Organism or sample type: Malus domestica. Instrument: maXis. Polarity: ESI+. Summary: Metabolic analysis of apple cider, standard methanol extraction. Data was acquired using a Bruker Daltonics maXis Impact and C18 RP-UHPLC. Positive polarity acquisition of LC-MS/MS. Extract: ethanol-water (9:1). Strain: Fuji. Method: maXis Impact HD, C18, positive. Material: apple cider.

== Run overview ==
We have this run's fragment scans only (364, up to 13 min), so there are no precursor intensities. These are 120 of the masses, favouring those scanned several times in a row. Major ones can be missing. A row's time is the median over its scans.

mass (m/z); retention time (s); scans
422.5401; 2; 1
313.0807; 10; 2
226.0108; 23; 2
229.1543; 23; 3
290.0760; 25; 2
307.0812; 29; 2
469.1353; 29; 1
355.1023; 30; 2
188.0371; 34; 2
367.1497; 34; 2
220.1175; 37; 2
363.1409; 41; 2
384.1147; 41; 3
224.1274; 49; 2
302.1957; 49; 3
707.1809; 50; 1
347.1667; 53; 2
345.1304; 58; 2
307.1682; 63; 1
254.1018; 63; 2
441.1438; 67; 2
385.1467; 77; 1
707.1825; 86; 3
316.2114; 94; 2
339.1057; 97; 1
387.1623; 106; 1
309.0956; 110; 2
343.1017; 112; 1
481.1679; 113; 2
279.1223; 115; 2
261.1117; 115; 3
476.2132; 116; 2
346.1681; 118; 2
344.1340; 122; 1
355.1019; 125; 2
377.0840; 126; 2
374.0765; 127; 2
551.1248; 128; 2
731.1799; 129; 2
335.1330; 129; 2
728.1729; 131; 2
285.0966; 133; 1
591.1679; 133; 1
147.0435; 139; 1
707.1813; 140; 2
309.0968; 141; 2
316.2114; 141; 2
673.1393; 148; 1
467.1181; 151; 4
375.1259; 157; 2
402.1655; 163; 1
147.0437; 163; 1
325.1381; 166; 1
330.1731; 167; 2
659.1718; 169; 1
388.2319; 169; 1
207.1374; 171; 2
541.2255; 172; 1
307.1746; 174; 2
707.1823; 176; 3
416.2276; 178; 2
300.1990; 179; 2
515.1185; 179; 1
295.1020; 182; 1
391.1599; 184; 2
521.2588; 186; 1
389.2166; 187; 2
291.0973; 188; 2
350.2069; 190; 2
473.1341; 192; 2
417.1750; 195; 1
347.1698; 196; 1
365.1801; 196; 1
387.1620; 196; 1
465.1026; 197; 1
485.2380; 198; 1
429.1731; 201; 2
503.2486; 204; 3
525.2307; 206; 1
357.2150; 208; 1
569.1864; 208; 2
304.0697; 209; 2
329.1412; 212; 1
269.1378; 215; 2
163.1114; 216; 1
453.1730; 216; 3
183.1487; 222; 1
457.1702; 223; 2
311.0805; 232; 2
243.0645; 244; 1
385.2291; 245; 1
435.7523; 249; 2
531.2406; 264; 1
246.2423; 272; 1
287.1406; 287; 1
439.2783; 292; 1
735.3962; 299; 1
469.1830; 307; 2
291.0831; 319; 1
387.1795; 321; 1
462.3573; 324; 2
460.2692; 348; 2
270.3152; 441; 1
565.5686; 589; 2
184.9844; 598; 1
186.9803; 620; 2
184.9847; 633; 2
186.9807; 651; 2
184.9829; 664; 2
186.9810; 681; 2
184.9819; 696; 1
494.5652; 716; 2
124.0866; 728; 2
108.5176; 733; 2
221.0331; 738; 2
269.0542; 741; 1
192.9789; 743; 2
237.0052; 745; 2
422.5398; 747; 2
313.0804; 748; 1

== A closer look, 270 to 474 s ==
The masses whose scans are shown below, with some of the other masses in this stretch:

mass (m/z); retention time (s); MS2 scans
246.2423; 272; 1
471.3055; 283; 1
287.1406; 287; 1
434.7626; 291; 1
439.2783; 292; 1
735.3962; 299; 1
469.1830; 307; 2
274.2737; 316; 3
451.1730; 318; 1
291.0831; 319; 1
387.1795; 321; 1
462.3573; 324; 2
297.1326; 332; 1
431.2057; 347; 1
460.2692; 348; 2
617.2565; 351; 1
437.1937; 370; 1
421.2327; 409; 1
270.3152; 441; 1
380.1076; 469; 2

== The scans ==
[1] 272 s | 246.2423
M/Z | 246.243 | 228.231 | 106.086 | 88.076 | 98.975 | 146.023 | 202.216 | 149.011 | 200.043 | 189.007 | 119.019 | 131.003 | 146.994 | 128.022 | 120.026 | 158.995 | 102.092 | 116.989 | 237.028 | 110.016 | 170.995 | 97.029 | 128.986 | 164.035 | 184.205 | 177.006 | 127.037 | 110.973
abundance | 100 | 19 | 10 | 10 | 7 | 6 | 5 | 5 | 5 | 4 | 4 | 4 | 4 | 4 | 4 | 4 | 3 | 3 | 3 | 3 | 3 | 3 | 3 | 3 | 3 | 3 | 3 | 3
Ion formula C14H32NO2+; adduct and structure open.

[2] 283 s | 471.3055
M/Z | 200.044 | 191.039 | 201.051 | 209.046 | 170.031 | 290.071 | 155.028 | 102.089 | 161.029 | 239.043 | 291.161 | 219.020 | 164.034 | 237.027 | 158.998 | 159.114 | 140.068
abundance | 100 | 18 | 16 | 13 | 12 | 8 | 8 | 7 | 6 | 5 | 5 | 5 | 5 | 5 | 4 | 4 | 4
Best ion formula, uncertain: C24H43N2O7+. A better scan would help confirm this.

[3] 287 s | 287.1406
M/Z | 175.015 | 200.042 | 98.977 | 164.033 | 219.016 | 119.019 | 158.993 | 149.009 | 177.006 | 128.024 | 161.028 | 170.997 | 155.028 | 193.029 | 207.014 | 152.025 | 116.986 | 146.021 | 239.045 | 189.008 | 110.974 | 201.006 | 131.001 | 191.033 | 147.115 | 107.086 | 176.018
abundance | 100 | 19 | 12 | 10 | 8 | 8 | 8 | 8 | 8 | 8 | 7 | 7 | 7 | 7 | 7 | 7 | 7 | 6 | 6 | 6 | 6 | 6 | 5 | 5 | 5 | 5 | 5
Best ion formula, uncertain: C14H24O4P+.
Peak assignments:
  175.015: C6H8O4P+
Candidates for C14H23O4P [M+H]+, with the chance of each:
  dibutyl phenyl phosphate, CCCCOP(=O)(OCCCC)Oc1ccccc1: 14%
  other: 86%

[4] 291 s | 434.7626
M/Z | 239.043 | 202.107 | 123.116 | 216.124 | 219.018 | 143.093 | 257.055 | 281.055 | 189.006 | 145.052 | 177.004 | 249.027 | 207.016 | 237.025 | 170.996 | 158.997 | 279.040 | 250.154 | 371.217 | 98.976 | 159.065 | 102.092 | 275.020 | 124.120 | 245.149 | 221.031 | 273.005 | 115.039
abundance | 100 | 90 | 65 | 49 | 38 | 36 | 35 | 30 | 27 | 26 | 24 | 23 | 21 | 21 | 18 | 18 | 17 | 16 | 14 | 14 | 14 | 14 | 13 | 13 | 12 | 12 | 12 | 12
Low-mass fragments fit 123.116 C9H15+, 115.039 C5H7O3+, 102.092 C5H12NO+.

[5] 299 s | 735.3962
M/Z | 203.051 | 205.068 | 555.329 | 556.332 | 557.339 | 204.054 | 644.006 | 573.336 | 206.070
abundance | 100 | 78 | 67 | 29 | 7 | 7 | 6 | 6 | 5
Best ion formula, uncertain: C37H60NaO13+.
Peak assignments:
  203.051: C6H12NaO6+
  205.068: C6H14NaO6+
  555.329: C31H48NaO7+
  573.336: C31H50NaO8+

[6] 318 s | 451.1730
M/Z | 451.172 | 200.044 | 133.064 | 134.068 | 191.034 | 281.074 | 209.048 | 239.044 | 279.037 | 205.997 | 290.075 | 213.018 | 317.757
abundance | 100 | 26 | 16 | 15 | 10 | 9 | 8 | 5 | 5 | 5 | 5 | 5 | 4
Best ion formula, uncertain: C24H28NaO7+. This ion alone may not settle the call.
Peak assignments:
  133.064: C9H9O+
  191.034: C10H7O4+
  200.044: C10H9NaO3+•
  290.075: C13H15NaO6+•
  451.172: C24H28NaO7+ precursor

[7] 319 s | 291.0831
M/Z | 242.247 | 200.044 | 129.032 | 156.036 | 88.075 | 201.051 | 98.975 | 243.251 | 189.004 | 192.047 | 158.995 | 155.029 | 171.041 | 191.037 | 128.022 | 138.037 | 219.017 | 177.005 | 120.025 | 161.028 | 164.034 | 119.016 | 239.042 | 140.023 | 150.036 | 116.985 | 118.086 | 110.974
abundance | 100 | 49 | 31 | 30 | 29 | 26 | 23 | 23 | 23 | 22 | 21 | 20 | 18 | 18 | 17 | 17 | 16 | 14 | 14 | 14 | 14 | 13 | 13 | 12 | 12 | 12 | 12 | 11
Mass differences fit C6H10O5 to 129.032. Low-mass fragments fit 118.086 C5H12NO2+, 88.075 C4H10NO+.

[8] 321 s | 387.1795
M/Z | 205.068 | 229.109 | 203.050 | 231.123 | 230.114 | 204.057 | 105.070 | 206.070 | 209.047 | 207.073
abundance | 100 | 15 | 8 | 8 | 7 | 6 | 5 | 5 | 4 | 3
Ion formula C22H27O6+; adduct and structure open. A better scan would help confirm this. Much of the strong signal is not assigned to this ion.

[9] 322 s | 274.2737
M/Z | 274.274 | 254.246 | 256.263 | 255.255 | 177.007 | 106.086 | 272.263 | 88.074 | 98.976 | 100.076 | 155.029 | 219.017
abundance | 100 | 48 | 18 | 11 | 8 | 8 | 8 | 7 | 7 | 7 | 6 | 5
Ion formula C16H36NO2+; adduct and structure open.

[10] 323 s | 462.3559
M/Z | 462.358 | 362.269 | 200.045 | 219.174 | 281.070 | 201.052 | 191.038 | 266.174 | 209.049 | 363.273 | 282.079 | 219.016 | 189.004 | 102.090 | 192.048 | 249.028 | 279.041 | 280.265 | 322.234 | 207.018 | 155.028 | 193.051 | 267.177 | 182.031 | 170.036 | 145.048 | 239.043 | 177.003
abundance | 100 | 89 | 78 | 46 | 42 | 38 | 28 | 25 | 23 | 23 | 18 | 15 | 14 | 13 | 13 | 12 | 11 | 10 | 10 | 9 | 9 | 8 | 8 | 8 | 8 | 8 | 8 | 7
Best ion formula, uncertain: C28H48NO4+.

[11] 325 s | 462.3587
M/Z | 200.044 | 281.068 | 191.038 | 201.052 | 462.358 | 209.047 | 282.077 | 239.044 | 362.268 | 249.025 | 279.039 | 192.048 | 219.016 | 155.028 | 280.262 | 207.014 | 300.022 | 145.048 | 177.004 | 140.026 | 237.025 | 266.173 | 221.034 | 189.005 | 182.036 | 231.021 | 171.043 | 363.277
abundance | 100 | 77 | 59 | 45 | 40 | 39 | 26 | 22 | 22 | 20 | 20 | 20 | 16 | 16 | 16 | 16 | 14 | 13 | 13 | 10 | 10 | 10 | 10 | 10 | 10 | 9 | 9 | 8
Best ion formula, uncertain: C28H48NO4+. Much of the strong signal is not assigned to this ion.

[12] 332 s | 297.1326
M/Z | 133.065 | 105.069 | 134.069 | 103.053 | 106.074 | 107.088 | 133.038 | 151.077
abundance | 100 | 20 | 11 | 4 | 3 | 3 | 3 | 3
C15H21O6+; most likely C15H20O6 as [M+H]+. No structure assigned.
Peak assignments:
  103.053: C8H7+
  105.069: C8H9+
  133.065: C9H9O+

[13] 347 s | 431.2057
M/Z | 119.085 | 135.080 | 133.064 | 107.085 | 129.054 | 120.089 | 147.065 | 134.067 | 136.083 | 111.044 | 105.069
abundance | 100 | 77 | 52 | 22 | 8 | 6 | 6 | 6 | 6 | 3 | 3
Best ion formula, uncertain: C24H31O7+.
Peak assignments:
  107.085: C8H11+
  119.085: C9H11+
  129.054: C6H9O3+
  133.064: C9H9O+
  135.080: C9H11O+
  147.065: C6H11O4+

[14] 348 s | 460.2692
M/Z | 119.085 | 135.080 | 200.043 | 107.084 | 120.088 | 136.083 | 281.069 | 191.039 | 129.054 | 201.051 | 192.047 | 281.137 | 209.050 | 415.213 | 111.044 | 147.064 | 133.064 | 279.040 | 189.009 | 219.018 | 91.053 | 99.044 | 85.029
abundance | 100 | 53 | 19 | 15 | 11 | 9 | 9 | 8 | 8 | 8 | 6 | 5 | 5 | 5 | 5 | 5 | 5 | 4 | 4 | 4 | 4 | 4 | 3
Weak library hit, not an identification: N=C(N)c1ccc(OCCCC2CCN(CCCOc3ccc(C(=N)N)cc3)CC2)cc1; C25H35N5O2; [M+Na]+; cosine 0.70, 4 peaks. Low-mass fragments fit 119.085 C9H11+, 111.044 C6H7O2+, 107.084 C8H11+.

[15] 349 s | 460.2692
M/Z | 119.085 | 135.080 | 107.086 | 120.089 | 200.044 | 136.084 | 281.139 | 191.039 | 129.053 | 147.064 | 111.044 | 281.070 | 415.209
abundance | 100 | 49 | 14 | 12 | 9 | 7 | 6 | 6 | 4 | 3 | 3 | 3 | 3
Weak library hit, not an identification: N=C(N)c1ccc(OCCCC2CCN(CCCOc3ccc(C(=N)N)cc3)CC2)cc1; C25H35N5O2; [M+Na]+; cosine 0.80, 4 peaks. Low-mass fragments fit 119.085 C9H11+, 107.086 C8H11+.

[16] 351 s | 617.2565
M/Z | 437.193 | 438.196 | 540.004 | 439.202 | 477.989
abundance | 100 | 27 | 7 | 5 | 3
C30H42NaO12+; most likely C30H42O12 as [M+Na]+. No structure assigned.
Peak assignments:
  437.193: C24H30NaO6+

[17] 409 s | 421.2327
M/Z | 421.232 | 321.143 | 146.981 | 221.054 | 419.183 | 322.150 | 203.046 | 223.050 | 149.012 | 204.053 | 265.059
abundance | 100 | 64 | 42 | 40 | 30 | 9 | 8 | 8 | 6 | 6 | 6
C18H39NaO7P+; most likely C18H39O7P as [M+Na]+. No structure assigned. Class: Organic phosphoric acids and derivatives.
Peak assignments:
  146.981: C2H5NaO4P+
  221.054: C6H15NaO5P+
  321.143: C12H27NaO6P+
  421.232: C18H39NaO7P+ precursor
Candidates for C18H39O7P [M+Na]+, with the chance of each:
  Tri(butoxyethyl)phosphate, CCCCOCCOP(=O)(OCCOCCCC)OCCOCCCC: 17%
  other: 83%

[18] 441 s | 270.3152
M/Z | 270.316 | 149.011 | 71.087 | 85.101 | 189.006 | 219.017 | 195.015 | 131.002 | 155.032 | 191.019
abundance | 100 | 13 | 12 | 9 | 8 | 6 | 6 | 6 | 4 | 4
Ion formula C18H40N+; adduct and structure open.

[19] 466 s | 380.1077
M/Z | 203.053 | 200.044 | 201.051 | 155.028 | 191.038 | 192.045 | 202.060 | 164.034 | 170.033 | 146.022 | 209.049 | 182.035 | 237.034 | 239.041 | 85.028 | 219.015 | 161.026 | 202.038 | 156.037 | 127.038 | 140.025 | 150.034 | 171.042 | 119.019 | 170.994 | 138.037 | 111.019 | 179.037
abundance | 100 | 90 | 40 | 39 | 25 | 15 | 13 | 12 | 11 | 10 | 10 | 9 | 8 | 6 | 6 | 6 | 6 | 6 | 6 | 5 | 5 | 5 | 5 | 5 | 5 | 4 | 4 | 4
Mass differences fit C6H12O6 to 200.044. Low-mass fragments fit 85.028 C4H5O2+.

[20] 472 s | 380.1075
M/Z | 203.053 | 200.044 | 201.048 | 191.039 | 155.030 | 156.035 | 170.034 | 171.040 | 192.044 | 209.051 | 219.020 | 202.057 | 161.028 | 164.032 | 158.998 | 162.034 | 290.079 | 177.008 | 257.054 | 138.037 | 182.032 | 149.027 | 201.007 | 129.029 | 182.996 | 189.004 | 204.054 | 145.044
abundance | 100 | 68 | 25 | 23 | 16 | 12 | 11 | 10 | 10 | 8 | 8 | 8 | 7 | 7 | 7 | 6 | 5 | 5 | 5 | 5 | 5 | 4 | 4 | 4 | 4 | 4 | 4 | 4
Mass differences fit C6H12O6 to 200.044. Low-mass fragments fit 171.040 C6H7N2O4+.

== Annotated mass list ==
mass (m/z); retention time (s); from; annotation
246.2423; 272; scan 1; probably C14H32NO2+
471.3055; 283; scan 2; tentatively C24H43N2O7+
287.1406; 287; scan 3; tentatively C14H24O4P+
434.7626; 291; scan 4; not assigned
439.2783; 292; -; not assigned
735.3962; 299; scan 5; tentatively C37H60NaO13+
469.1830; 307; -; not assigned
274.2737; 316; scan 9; probably C16H36NO2+
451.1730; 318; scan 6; tentatively C24H28NaO7+
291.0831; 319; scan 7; not assigned
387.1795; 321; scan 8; probably C22H27O6+ (the spectrum may be mixed)
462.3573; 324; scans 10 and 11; tentatively C28H48NO4+
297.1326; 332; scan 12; probably C15H20O6 [M+H]+
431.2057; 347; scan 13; tentatively C24H31O7+
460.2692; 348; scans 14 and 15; not assigned
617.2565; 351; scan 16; probably C30H42O12 [M+Na]+
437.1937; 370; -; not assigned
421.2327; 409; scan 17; probably C18H39O7P [M+Na]+
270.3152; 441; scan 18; probably C18H40N+
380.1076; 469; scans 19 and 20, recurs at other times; not assigned (perhaps background, or a peak's tail)